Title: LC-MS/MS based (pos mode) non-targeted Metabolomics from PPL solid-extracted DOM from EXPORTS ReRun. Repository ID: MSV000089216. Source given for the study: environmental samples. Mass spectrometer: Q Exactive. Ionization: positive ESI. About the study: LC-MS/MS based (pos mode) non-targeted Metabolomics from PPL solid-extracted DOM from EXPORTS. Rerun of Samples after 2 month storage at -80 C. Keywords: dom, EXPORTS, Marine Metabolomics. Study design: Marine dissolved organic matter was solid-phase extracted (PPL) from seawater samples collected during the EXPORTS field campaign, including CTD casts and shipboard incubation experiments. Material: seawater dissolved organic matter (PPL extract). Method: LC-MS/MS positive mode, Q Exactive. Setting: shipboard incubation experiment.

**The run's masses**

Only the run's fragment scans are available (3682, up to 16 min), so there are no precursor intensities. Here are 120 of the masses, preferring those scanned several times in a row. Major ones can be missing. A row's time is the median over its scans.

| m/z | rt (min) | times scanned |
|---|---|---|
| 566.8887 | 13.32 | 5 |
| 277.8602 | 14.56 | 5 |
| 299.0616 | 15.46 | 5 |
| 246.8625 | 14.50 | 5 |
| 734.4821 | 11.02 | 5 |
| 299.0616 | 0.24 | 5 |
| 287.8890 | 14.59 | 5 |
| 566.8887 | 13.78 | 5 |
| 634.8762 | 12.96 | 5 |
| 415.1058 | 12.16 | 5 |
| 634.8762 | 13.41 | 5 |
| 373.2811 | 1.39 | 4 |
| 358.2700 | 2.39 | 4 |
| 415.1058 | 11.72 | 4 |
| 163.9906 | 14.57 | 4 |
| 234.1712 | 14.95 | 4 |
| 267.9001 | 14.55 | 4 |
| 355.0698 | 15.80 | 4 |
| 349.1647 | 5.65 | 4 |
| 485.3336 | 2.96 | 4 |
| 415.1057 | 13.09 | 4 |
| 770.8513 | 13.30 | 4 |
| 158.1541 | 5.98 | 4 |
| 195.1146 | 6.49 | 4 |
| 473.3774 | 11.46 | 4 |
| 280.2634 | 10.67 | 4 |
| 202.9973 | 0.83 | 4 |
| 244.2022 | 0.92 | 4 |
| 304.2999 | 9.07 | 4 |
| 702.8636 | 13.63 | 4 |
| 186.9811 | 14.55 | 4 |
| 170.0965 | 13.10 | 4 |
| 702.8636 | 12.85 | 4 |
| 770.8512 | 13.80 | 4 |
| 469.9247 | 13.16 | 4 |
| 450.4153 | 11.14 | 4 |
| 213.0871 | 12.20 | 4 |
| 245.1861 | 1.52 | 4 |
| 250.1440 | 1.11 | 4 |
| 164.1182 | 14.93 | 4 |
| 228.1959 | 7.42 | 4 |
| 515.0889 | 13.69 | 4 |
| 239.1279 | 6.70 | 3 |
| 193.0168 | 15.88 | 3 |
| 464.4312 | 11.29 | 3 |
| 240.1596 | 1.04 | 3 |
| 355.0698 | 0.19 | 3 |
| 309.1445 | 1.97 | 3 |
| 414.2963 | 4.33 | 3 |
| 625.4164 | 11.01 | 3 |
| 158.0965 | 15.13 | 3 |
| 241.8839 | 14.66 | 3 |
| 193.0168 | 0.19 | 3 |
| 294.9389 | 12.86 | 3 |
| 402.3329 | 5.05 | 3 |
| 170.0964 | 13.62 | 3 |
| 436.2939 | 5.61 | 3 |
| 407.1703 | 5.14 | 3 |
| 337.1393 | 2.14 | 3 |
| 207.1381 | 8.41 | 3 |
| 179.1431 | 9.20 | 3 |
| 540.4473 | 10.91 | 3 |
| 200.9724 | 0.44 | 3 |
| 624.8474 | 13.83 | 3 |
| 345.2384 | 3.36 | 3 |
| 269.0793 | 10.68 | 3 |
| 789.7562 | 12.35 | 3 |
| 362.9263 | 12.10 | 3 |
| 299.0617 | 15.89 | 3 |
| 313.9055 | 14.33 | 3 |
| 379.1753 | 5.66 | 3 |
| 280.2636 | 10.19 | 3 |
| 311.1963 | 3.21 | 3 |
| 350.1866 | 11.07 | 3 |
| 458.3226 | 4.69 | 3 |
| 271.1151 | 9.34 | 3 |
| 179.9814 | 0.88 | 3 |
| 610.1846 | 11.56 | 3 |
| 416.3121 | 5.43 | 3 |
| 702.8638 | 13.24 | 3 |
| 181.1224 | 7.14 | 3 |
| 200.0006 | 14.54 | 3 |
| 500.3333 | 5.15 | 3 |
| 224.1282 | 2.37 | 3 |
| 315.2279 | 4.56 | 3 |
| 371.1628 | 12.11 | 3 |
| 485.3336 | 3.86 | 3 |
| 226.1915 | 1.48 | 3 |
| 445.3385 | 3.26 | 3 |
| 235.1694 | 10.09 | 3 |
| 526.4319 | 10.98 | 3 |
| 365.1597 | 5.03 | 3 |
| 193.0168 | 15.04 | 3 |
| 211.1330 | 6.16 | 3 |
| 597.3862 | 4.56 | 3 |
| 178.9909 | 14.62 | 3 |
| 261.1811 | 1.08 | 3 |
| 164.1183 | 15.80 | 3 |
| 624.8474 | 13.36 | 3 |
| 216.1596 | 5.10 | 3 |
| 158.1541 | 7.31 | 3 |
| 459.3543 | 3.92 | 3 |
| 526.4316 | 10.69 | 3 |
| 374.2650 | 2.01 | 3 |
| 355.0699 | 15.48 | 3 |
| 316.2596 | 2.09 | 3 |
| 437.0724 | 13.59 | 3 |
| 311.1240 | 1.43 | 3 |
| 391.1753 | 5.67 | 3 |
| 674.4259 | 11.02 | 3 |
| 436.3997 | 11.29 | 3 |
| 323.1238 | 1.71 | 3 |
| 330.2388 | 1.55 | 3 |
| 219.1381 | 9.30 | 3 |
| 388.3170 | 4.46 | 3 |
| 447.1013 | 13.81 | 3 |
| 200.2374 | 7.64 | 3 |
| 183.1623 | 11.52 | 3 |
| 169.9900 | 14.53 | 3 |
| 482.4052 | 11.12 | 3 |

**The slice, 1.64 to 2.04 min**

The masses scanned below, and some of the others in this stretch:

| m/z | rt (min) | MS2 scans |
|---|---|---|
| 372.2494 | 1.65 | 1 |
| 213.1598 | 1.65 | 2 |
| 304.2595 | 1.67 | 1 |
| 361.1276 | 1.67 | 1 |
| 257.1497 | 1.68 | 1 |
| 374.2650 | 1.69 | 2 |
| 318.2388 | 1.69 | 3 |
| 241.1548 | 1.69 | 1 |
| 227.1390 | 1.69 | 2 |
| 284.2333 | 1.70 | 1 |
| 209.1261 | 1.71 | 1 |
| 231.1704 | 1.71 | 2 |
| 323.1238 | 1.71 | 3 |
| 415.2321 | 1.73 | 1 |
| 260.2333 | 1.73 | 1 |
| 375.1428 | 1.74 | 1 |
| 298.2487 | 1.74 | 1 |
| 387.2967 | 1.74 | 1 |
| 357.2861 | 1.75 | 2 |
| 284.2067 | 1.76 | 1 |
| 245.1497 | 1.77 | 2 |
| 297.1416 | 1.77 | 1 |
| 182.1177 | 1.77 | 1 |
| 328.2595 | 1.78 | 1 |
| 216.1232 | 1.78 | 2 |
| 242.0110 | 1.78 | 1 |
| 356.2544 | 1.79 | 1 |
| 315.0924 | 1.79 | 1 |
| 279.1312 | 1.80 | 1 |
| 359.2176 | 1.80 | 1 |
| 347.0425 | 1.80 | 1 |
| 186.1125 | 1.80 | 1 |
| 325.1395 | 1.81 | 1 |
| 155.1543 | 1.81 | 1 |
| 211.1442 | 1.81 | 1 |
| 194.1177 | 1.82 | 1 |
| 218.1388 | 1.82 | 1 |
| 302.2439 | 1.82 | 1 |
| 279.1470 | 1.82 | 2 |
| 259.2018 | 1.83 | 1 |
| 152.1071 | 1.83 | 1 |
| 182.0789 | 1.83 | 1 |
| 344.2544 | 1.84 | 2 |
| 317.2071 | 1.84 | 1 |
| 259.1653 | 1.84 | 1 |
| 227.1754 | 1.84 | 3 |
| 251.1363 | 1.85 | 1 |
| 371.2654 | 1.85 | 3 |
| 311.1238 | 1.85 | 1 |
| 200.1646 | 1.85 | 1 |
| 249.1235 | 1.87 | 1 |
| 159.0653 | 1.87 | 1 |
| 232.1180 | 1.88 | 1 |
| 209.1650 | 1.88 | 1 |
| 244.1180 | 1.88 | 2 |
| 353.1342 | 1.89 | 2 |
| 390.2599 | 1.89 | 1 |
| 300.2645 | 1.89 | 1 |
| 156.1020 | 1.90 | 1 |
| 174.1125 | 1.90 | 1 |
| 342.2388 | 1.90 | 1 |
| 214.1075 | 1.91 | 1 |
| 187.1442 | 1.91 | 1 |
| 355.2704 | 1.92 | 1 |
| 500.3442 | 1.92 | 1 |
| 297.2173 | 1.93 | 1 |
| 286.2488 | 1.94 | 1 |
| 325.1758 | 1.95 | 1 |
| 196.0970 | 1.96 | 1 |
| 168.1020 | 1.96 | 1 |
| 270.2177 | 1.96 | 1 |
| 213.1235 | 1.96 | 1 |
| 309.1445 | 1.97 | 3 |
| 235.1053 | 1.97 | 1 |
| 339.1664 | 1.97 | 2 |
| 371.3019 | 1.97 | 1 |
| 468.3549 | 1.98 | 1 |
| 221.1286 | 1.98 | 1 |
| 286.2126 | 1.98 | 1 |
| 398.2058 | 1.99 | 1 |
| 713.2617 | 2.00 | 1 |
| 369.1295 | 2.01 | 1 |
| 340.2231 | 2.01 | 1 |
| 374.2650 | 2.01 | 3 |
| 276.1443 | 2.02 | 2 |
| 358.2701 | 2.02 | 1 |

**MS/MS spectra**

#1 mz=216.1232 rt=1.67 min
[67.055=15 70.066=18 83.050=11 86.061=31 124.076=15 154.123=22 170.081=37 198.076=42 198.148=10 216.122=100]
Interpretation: Losses from the precursor: C2H6O to 170.081, C6H10O4 to 70.066. Small ions: 154.123 C9H16NO+, 124.076 C7H10NO+, 86.061 C4H8NO+, 83.050 C5H7O+, 70.066 C4H8N+, 67.055 C5H7+. Commonly read as 70.066 (proline immonium), though other structures fit.

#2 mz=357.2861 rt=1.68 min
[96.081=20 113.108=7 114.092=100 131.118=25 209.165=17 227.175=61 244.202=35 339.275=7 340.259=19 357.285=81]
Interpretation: C18H37N4O3+; most likely C18H36N4O3 as [M+H]+. No structure assigned.
Assigned peaks:
357.285 = C18H37N4O3+ precursor
227.175 = C12H23N2O2+ (C6H14N2O lost)
209.165 = C12H21N2O+ (C6H16N2O2 lost)
131.118 = C6H15N2O+
114.092 = C6H12NO+
113.108 = C6H13N2+
96.081 = C6H10N+
Structure candidates for C18H36N4O3 [M+H]+, most likely first:
0.21 NCCCCCC(=O)NCCCCCC(=O)NCCCCCC(N)=O (in silico)
0.79 something else

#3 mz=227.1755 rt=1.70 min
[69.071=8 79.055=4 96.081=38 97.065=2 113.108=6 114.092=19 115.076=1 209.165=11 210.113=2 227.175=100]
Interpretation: Composition C12H23N2O2+; not identified further.
Assigned peaks:
227.175 = C12H23N2O2+ precursor
209.165 = C12H21N2O+ (H2O lost)
114.092 = C6H12NO+ (C6H11NO lost)
113.108 = C6H13N2+ (C6H10O2 lost)
97.065 = C6H9O+ (C6H14N2O lost)
96.081 = C6H10N+ (C6H13NO2 lost)
79.055 = C6H7+ (C6H16N2O2 lost)
69.071 = C5H9+ (C7H14N2O2 lost)

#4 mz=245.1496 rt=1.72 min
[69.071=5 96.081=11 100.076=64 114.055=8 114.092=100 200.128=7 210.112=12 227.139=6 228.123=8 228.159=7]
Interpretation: C11H21N2O4+; most likely C11H20N2O4 as [M+H]+. No structure assigned.
Assigned peaks:
210.112 = C11H16NO3+ (H2O + NH3 lost)
200.128 = C10H18NO3+ (CH3NO lost)
114.092 = C6H12NO+ (C5H9NO3 lost)
114.055 = C5H8NO2+ (C6H13NO2 lost)
100.076 = C5H10NO+ (C6H11NO3 lost)
96.081 = C6H10N+ (C5H11NO4 lost)
69.071 = C5H9+ (C6H12N2O4 lost)

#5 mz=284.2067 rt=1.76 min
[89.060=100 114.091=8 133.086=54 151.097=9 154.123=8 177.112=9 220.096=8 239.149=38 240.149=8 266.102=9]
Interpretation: C12H30NO6+; most likely C12H26O6 as [M+NH4]+. No structure assigned.
Assigned peaks:
239.149 = C10H23O6+ (C2H7N lost)
154.123 = C9H16NO+
151.097 = C6H15O4+ (C6H15NO2 lost)
133.086 = C6H13O3+
89.060 = C4H9O2+

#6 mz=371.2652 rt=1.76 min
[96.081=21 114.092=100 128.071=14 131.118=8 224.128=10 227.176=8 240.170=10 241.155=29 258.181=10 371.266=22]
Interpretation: C18H35N4O4+; most likely C18H34N4O4 as [M+H]+. No structure assigned.
Assigned peaks:
371.266 = C18H35N4O4+ precursor
241.155 = C12H21N2O3+ (C6H14N2O lost)
240.170 = C12H22N3O2+ (C6H13NO2 lost)
227.176 = C12H23N2O2+ (C6H12N2O2 lost)
131.118 = C6H15N2O+
128.071 = C6H10NO2+
114.092 = C6H12NO+
96.081 = C6H10N+
Structure candidates for C18H34N4O4 [M+H]+, most likely first:
0.07 NC(=O)CCCCCNC(=O)CCCCC(=O)NCCCCCC(N)=O (in silico)
0.04 NC(=O)CCCCCNC(=O)CCCCCNC(=O)CCCCC(N)=O (in silico)
0.89 something else

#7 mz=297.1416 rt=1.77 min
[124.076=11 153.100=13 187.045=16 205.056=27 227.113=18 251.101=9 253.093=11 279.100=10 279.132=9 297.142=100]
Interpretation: Losses from the precursor: H2O to 279.132, C2H6O to 251.101. Small ions: 124.076 C7H10NO+.

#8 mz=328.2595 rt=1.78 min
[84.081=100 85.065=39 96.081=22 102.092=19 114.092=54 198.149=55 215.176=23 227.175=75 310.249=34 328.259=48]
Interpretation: C17H34N3O3+; most likely C17H33N3O3 as [M+H]+. No structure assigned.
Assigned peaks:
328.259 = C17H34N3O3+ precursor
227.175 = C12H23N2O2+ (C5H11NO lost)
215.176 = C11H23N2O2+ (C6H11NO lost)
198.149 = C11H20NO2+ (C6H14N2O lost)
114.092 = C6H12NO+
102.092 = C5H12NO+
96.081 = C6H10N+
85.065 = C5H9O+
84.081 = C5H10N+

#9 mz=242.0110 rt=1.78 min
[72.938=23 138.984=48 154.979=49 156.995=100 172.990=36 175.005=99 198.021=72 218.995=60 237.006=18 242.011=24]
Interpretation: Reads as iron adduct ion (FeC8H12NO4+).

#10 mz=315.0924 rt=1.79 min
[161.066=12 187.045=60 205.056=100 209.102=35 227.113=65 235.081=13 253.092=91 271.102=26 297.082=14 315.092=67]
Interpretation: Losses from the precursor: H2O to 297.082, CO2 to 271.102.

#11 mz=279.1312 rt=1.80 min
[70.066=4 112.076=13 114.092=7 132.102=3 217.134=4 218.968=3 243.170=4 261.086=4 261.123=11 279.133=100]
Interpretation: Small ions: 132.102 C6H14NO2+, 114.092 C6H12NO+, 112.076 C6H10NO+, 70.066 C4H8N+. Commonly read as 70.066 (proline immonium), though other structures fit.

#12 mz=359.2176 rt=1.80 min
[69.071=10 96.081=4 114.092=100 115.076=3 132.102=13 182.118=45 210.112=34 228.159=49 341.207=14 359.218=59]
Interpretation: C17H31N2O6+; most likely C17H30N2O6 as [M+H]+. No structure assigned.
Assigned peaks:
359.218 = C17H31N2O6+ precursor
228.159 = C12H22NO3+ (C5H9NO3 lost)
210.112 = C11H16NO3+ (C6H15NO3 lost)
182.118 = C10H16NO2+ (C7H15NO4 lost)
132.102 = C6H14NO2+
114.092 = C6H12NO+
69.071 = C5H9+
Structure candidates for C17H30N2O6 [M+H]+, most likely first:
0.19 O=C(O)CCCCCNC(=O)CCCCCNC(=O)CCCC(=O)O (in silico)
0.81 something else

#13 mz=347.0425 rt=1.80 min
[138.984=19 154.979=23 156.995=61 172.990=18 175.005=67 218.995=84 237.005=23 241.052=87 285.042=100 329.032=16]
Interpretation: Reads as metal adduct ion.

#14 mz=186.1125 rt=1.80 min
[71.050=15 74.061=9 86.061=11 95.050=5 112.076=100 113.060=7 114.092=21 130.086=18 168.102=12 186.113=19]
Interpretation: Composition C9H16NO3+; not identified further.
Assigned peaks:
186.113 = C9H16NO3+ precursor
168.102 = C9H14NO2+ (H2O lost)
130.086 = C6H12NO2+ (C3H4O lost)
114.092 = C6H12NO+ (C3H4O2 lost)
113.060 = C6H9O2+ (C3H7NO lost)
112.076 = C6H10NO+ (C3H6O2 lost)
95.050 = C6H7O+ (C3H9NO2 lost)
86.061 = C4H8NO+ (C5H8O2 lost)
74.061 = C3H8NO+ (C6H8O2 lost)
71.050 = C4H7O+ (C5H9NO2 lost)

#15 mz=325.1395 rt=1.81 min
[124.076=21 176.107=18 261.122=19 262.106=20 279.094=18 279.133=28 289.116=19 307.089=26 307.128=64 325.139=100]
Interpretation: Composition C15H21N2O6+; not identified further. This scan alone may not settle the call.
Assigned peaks:
325.139 = C15H21N2O6+ precursor
176.107 = C11H14NO+ (C4H7NO5 lost)
124.076 = C7H10NO+

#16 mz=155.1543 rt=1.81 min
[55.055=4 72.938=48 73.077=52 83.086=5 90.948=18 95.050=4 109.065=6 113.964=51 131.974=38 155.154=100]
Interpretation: Ion formula probably C9H19N2+. The call may need more than this one scan. Some main peaks are unassigned, so the spectrum may be mixed.

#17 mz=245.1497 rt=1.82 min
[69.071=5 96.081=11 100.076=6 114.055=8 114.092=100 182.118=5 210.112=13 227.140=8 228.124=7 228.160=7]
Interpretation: Composition C11H21N2O4+; not identified further.
Assigned peaks:
228.124 = C11H18NO4+ (NH3 lost)
227.140 = C11H19N2O3+ (H2O lost)
210.112 = C11H16NO3+ (H2O + NH3 lost)
182.118 = C10H16NO2+ (CH5NO2 lost)
114.092 = C6H12NO+ (C5H9NO3 lost)
114.055 = C5H8NO2+ (C6H13NO2 lost)
100.076 = C5H10NO+ (C6H11NO3 lost)
96.081 = C6H10N+ (C5H11NO4 lost)
69.071 = C5H9+ (C6H12N2O4 lost)

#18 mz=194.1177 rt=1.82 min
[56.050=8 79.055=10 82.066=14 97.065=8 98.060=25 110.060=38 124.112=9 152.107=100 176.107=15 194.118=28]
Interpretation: Composition C11H16NO2+; not identified further.
Assigned peaks:
194.118 = C11H16NO2+ precursor
176.107 = C11H14NO+ (H2O lost)
152.107 = C9H14NO+ (C2H2O lost)
124.112 = C8H14N+ (C3H2O2 lost)
110.060 = C6H8NO+ (C5H8O lost)
98.060 = C5H8NO+ (C6H8O lost)
97.065 = C6H9O+ (C5H7NO lost)
82.066 = C5H8N+ (C6H8O2 lost)
79.055 = C6H7+ (C5H9NO2 lost)
56.050 = C3H6N+ (C8H10O2 lost)

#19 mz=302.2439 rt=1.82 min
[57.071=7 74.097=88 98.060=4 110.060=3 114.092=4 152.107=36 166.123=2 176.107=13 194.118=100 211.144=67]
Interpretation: Ion formula probably C15H32N3O3+. Another ion of the same compound would help confirm this. Some main peaks are unassigned, so the spectrum may be mixed.

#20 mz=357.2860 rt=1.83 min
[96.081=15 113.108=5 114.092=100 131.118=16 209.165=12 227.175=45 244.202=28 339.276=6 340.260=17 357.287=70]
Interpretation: C18H37N4O3+; most likely C18H36N4O3 as [M+H]+. No structure assigned.
Assigned peaks:
357.287 = C18H37N4O3+ precursor
340.260 = C18H34N3O3+ (NH3 lost)
339.276 = C18H35N4O2+ (H2O lost)
244.202 = C12H26N3O2+ (C6H11NO lost)
227.175 = C12H23N2O2+ (C6H14N2O lost)
209.165 = C12H21N2O+ (C6H16N2O2 lost)
131.118 = C6H15N2O+
114.092 = C6H12NO+
113.108 = C6H13N2+
96.081 = C6H10N+
Structure candidates for C18H36N4O3 [M+H]+, most likely first:
0.21 NCCCCCC(=O)NCCCCCC(=O)NCCCCCC(N)=O (in silico)
0.79 something else

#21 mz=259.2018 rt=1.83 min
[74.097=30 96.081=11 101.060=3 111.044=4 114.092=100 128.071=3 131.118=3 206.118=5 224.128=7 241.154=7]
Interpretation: Ion formula probably C13H27N2O3+.
Assigned peaks:
114.092 = C6H12NO+ (C7H15NO2 lost)
111.044 = C6H7O2+
96.081 = C6H10N+ (C7H17NO3 lost)
74.097 = C4H12N+ (C9H15NO3 lost)

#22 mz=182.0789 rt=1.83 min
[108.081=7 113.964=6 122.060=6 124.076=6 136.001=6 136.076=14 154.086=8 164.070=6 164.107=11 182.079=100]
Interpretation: Composition C7H13NNaO3+; not identified further. Another ion of the same compound would help confirm this.

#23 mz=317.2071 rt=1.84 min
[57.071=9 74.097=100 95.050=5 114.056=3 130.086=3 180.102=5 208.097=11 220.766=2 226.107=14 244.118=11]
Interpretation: Ion formula probably C15H29N2O5+. This scan alone may not settle the call.
Assigned peaks:
244.118 = C11H18NO5+ (C4H11N lost)
95.050 = C6H7O+
74.097 = C4H12N+
57.071 = C4H9+

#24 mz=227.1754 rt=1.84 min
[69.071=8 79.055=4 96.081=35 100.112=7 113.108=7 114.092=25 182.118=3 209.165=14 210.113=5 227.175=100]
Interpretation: Composition C12H23N2O2+; not identified further.
Assigned peaks:
227.175 = C12H23N2O2+ precursor
209.165 = C12H21N2O+ (H2O lost)
182.118 = C10H16NO2+ (C2H7N lost)
114.092 = C6H12NO+ (C6H11NO lost)
113.108 = C6H13N2+ (C6H10O2 lost)
100.112 = C6H14N+ (C6H9NO2 lost)
96.081 = C6H10N+ (C6H13NO2 lost)
79.055 = C6H7+ (C6H16N2O2 lost)
69.071 = C5H9+ (C7H14N2O2 lost)

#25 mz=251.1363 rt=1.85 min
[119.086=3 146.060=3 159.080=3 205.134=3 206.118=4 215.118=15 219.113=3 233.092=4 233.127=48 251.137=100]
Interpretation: Losses from the precursor: H2O to 233.127.

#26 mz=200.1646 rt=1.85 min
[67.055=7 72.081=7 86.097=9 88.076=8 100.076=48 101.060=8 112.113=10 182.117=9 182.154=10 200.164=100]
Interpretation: Composition C11H22NO2+; not identified further.
Assigned peaks:
200.164 = C11H22NO2+ precursor
182.154 = C11H20NO+ (H2O lost)
112.113 = C7H14N+ (C4H8O2 lost)
101.060 = C5H9O2+ (C6H13N lost)
100.076 = C5H10NO+ (C6H12O lost)
88.076 = C4H10NO+ (C7H12O lost)
86.097 = C5H12N+ (C6H10O2 lost)
72.081 = C4H10N+ (C7H12O2 lost)
67.055 = C5H7+ (C6H15NO2 lost)

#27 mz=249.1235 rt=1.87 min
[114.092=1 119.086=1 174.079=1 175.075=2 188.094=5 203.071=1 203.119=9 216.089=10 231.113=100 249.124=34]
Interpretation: C13H17N2O3+; most likely C13H16N2O3 as [M+H]+. No structure assigned.
Assigned peaks:
249.124 = C13H17N2O3+ precursor
231.113 = C13H15N2O2+ (H2O lost)
216.089 = C12H12N2O2+•
203.119 = C12H15N2O+ (CH2O2 lost)
Structure candidates for C13H16N2O3 [M+H]+, most likely first:
0.05 Cc1c(N)c(O)c2c(C)c3n(c2c1O)CCC3O
0.05 Cc1c(CO)c2c(n1C)C(=O)C=C(N(C)C)C2=O
0.03 CC1=C(N2CC2)C(=O)C(CCO)=C(N2CC2)C1=O
0.87 something else

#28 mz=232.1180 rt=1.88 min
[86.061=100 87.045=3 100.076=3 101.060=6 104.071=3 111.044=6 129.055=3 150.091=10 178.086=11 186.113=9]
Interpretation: C10H18NO5+; most likely C10H17NO5 as [M+H]+. No structure assigned. Class: Carboxylic acids and derivatives.
Assigned peaks:
186.113 = C9H16NO3+ (CH2O2 lost)
178.086 = C10H12NO2+ (3 H2O lost)
150.091 = C9H12NO+
111.044 = C6H7O2+ (C4H11NO3 lost)
101.060 = C5H9O2+ (C5H9NO3 lost)
86.061 = C4H8NO+ (C6H10O4 lost)
Structure candidates for C10H17NO5 [M+H]+, most likely first:
0.15 6-(3-carboxypropylamino)-6-oxohexanoic acid, O=C(O)CCCCC(=O)NCCCC(=O)O (in silico)
0.85 something else

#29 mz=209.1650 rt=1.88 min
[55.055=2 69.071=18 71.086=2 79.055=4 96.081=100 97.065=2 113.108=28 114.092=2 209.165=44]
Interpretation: Composition C12H21N2O+; not identified further.
Assigned peaks:
209.165 = C12H21N2O+ precursor
113.108 = C6H13N2+ (C6H8O lost)
96.081 = C6H10N+ (C6H11NO lost)
79.055 = C6H7+ (C6H14N2O lost)
69.071 = C5H9+ (C7H12N2O lost)

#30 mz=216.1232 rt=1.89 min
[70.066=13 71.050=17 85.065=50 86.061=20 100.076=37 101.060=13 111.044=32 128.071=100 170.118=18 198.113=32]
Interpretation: C10H18NO4+; most likely C10H17NO4 as [M+H]+. No structure assigned.
Assigned peaks:
198.113 = C10H16NO3+ (H2O lost)
170.118 = C9H16NO2+ (CH2O2 lost)
128.071 = C6H10NO2+ (C4H8O2 lost)
111.044 = C6H7O2+ (C4H11NO2 lost)
101.060 = C5H9O2+ (C5H9NO2 lost)
100.076 = C5H10NO+ (C5H8O3 lost)
86.061 = C4H8NO+ (C6H10O3 lost)
85.065 = C5H9O+ (C5H9NO3 lost)
71.050 = C4H7O+ (C6H11NO3 lost)
70.066 = C4H8N+ (C6H10O4 lost)

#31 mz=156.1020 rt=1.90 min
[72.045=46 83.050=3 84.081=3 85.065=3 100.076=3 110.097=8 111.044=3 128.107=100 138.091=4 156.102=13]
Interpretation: Composition C8H14NO2+; not identified further.
Assigned peaks:
156.102 = C8H14NO2+ precursor
128.107 = C7H14NO+ (CO lost)
110.097 = C7H12N+ (CH2O2 lost)
72.045 = C3H6NO+ (C5H8O lost)

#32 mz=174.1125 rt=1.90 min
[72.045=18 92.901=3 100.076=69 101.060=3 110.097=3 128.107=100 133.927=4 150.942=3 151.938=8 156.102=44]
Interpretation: C8H16NO3+; most likely C8H15NO3 as [M+H]+. No structure assigned.
Assigned peaks:
156.102 = C8H14NO2+ (H2O lost)
128.107 = C7H14NO+ (CH2O2 lost)
100.076 = C5H10NO+ (C3H6O2 lost)
72.045 = C3H6NO+ (C5H10O2 lost)

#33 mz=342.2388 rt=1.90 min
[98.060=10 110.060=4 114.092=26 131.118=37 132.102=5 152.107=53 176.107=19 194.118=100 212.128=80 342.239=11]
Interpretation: C17H32N3O4+; most likely C17H31N3O4 as [M+H]+. No structure assigned.
Assigned peaks:
342.239 = C17H32N3O4+ precursor
212.128 = C11H18NO3+ (C6H14N2O lost)
194.118 = C11H16NO2+ (C6H16N2O2 lost)
176.107 = C11H14NO+
152.107 = C9H14NO+ (C8H18N2O3 lost)
132.102 = C6H14NO2+
131.118 = C6H15N2O+
114.092 = C6H12NO+
98.060 = C5H8NO+

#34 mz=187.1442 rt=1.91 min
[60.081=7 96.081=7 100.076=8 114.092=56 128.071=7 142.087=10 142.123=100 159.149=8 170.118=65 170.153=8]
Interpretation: [M+H]+ of C9H18N2O2; best candidate, uncertain: N'-propylhexanediamide, CCCNC(=O)CCCCC(N)=O.
Assigned peaks:
170.118 = C9H16NO2+ (NH3 lost)
159.149 = C8H19N2O+ (CO lost)
142.123 = C8H16NO+ (CH3NO lost)
142.087 = C7H12NO2+ (C2H7N lost)
128.071 = C6H10NO2+ (C3H9N lost)
114.092 = C6H12NO+ (C3H7NO lost)
100.076 = C5H10NO+ (C4H9NO lost)
96.081 = C6H10N+ (C3H9NO2 lost)
60.081 = C3H10N+ (C6H9NO2 lost)
Structure candidates for C9H18N2O2 [M+H]+, most likely first:
0.53 N'-propylhexanediamide, CCCNC(=O)CCCCC(N)=O
0.47 something else

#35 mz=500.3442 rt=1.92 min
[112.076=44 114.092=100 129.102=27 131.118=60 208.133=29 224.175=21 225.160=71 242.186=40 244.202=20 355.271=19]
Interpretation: Small ions: 131.118 C6H15N2O+, 129.102 C6H13N2O+, 114.092 C6H12NO+, 112.076 C6H10NO+.

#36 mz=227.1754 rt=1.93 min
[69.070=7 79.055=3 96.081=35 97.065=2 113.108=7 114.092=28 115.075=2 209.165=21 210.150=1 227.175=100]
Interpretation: Composition C12H23N2O2+; not identified further.
Assigned peaks:
227.175 = C12H23N2O2+ precursor
209.165 = C12H21N2O+ (H2O lost)
115.075 = C6H11O2+ (C6H12N2 lost)
114.092 = C6H12NO+ (C6H11NO lost)
113.108 = C6H13N2+ (C6H10O2 lost)
97.065 = C6H9O+ (C6H14N2O lost)
96.081 = C6H10N+ (C6H13NO2 lost)
79.055 = C6H7+ (C6H16N2O2 lost)
69.070 = C5H9+ (C7H14N2O2 lost)

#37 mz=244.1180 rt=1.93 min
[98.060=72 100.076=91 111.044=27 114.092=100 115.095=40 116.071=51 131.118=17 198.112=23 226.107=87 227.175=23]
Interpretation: Composition C11H18NO5+; not identified further.
Assigned peaks:
226.107 = C11H16NO4+ (H2O lost)
198.112 = C10H16NO3+ (CH2O2 lost)
116.071 = C5H10NO2+ (C6H8O3 lost)
114.092 = C6H12NO+ (C5H6O4 lost)
111.044 = C6H7O2+ (C5H11NO3 lost)
100.076 = C5H10NO+ (C6H8O4 lost)
98.060 = C5H8NO+ (C6H10O4 lost)

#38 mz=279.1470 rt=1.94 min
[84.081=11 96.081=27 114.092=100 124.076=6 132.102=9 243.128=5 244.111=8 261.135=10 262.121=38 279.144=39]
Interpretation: Ion formula probably C12H24ClN2O3+.
Assigned peaks:
262.121 = C12H21ClNO3+ (NH3 lost)
244.111 = C12H19ClNO2+ (H2O + NH3 lost)
132.102 = C6H14NO2+ (C6H10ClNO lost)
124.076 = C7H10NO+
114.092 = C6H12NO+ (C6H12ClNO2 lost)
96.081 = C6H10N+ (C6H14ClNO3 lost)
84.081 = C5H10N+ (C7H14ClNO3 lost)

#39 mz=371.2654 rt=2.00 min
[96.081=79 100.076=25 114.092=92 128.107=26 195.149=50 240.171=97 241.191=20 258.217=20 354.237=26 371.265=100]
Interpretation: C18H35N4O4+; most likely C18H34N4O4 as [M+H]+. No structure assigned.
Assigned peaks:
371.265 = C18H35N4O4+ precursor
258.217 = C13H28N3O2+ (C5H7NO2 lost)
240.171 = C12H22N3O2+ (C6H13NO2 lost)
195.149 = C11H19N2O+ (C7H16N2O3 lost)
128.107 = C7H14NO+
114.092 = C6H12NO+
100.076 = C5H10NO+
96.081 = C6H10N+

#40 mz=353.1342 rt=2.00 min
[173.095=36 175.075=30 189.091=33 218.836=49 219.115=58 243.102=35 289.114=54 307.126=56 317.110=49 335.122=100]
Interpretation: Ion formula probably C16H21N2O7+. This scan alone may not settle the call.

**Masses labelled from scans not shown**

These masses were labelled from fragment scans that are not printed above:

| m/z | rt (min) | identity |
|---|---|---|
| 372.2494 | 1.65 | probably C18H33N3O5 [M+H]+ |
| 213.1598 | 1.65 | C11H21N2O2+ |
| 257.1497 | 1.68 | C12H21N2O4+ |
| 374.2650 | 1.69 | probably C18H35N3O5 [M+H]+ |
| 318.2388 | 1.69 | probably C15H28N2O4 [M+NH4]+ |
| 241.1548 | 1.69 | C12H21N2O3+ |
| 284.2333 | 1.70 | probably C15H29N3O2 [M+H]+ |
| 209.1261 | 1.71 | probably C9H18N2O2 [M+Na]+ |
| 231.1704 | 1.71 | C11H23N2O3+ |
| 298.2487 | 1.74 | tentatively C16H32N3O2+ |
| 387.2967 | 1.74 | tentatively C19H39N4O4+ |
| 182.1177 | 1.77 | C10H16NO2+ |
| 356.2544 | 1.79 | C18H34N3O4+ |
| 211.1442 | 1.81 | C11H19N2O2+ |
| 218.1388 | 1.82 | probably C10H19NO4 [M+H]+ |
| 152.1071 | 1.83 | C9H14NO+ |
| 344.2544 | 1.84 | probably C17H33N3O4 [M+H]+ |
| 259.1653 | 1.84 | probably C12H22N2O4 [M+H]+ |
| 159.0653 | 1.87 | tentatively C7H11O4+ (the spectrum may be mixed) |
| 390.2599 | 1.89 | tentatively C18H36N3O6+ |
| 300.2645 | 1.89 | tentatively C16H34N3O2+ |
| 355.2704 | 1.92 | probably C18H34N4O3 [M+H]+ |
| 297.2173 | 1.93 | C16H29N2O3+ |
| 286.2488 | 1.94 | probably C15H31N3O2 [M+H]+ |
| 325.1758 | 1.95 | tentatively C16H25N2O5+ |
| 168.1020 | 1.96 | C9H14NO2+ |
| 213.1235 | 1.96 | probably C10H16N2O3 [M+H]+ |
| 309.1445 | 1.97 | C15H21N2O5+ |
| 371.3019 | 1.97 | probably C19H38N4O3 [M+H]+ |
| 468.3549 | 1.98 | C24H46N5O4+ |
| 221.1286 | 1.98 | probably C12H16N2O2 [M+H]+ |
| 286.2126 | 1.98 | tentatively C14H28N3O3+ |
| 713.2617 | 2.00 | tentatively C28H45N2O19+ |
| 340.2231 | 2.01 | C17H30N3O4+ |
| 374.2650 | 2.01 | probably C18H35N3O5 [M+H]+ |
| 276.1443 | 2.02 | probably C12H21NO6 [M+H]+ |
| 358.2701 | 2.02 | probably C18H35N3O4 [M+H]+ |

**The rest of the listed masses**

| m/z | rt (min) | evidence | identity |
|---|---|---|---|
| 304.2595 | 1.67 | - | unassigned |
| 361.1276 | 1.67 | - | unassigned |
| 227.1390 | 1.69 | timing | probably [M+H-H2O]+ of the molecule that gives 245.1497 (C11H20N2O4) |
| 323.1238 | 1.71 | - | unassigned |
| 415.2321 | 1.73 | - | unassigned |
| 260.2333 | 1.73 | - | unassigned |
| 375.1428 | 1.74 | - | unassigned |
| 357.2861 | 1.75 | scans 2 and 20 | probably C18H36N4O3 [M+H]+ |
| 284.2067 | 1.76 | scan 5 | probably C12H26O6 [M+NH4]+ |
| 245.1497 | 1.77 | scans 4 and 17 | probably C11H20N2O4 [M+H]+ |
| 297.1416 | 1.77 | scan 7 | unassigned |
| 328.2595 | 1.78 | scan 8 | probably C17H33N3O3 [M+H]+ |
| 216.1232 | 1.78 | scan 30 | probably C10H17NO4 [M+H]+ |
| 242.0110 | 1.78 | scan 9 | probably an iron adduct ion |
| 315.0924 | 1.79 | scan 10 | unassigned |
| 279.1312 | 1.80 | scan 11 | unassigned |
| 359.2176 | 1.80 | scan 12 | probably C17H30N2O6 [M+H]+ |
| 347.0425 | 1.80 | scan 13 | probably a metal adduct ion |
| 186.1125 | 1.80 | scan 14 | C9H16NO3+ |
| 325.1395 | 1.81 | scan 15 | probably C15H21N2O6+ |
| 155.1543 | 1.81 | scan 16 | tentatively C9H19N2+ (the spectrum may be mixed) |
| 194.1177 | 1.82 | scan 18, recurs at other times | C11H16NO2+ (perhaps background, or a peak's tail) |
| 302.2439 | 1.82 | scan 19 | tentatively C15H32N3O3+ (the spectrum may be mixed) |
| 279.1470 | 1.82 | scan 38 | tentatively C12H24ClN2O3+ |
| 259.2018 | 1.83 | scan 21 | tentatively C13H27N2O3+ |
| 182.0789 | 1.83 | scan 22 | probably C7H13NNaO3+ |
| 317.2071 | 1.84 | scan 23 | tentatively C15H29N2O5+ |
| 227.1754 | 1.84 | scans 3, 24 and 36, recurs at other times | C12H23N2O2+ (perhaps background, or a peak's tail) |
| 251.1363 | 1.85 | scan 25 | unassigned |
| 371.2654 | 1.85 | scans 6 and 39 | probably C18H34N4O4 [M+H]+ |
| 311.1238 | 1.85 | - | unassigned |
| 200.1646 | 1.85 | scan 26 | C11H22NO2+ |
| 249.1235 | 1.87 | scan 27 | probably C13H16N2O3 [M+H]+ |
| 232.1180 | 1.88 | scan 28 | probably C10H17NO5 [M+H]+ |
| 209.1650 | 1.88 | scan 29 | C12H21N2O+ |
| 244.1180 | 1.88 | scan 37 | C11H18NO5+ |
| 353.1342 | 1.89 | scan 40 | tentatively C16H21N2O7+ |
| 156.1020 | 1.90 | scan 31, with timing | probably [M+H-H2O]+ of the molecule that gives 174.1125 (C8H15NO3) |
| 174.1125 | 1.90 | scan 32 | probably C8H15NO3 [M+H]+ |
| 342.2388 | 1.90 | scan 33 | probably C17H31N3O4 [M+H]+ |
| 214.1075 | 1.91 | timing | probably [M+H-H2O]+ of the molecule that gives 232.1180 (C10H17NO5) |
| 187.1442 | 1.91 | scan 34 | tentatively N'-propylhexanediamide, C9H18N2O2 [M+H]+, usually a lab contaminant |
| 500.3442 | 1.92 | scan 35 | unassigned |
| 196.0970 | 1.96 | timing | probably [M+H-NH3]+ of the molecule that gives 213.1235 (C10H16N2O3) |
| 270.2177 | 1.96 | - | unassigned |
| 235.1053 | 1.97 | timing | probably [M+Na]+ of the molecule that gives 213.1235 (C10H16N2O3) |
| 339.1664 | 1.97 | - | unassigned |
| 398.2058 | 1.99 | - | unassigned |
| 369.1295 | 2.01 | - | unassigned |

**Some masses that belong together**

- At 1.77 min, 2 masses probably come from one molecule, C11H20N2O4: 245.1497 [M+H]+ and 227.1390 [M+H-H2O]+.
- At 1.88 min, 2 masses probably come from one molecule, C10H17NO5: 232.1180 [M+H]+ and 214.1075 [M+H-H2O]+.
- At 1.90 min, 2 masses probably come from one molecule, C8H15NO3: 174.1125 [M+H]+ and 156.1020 [M+H-H2O]+.
- At 1.96 min, 3 masses probably come from one molecule, C10H16N2O3: 213.1235 [M+H]+, 235.1053 [M+Na]+ and 196.0970 [M+H-NH3]+.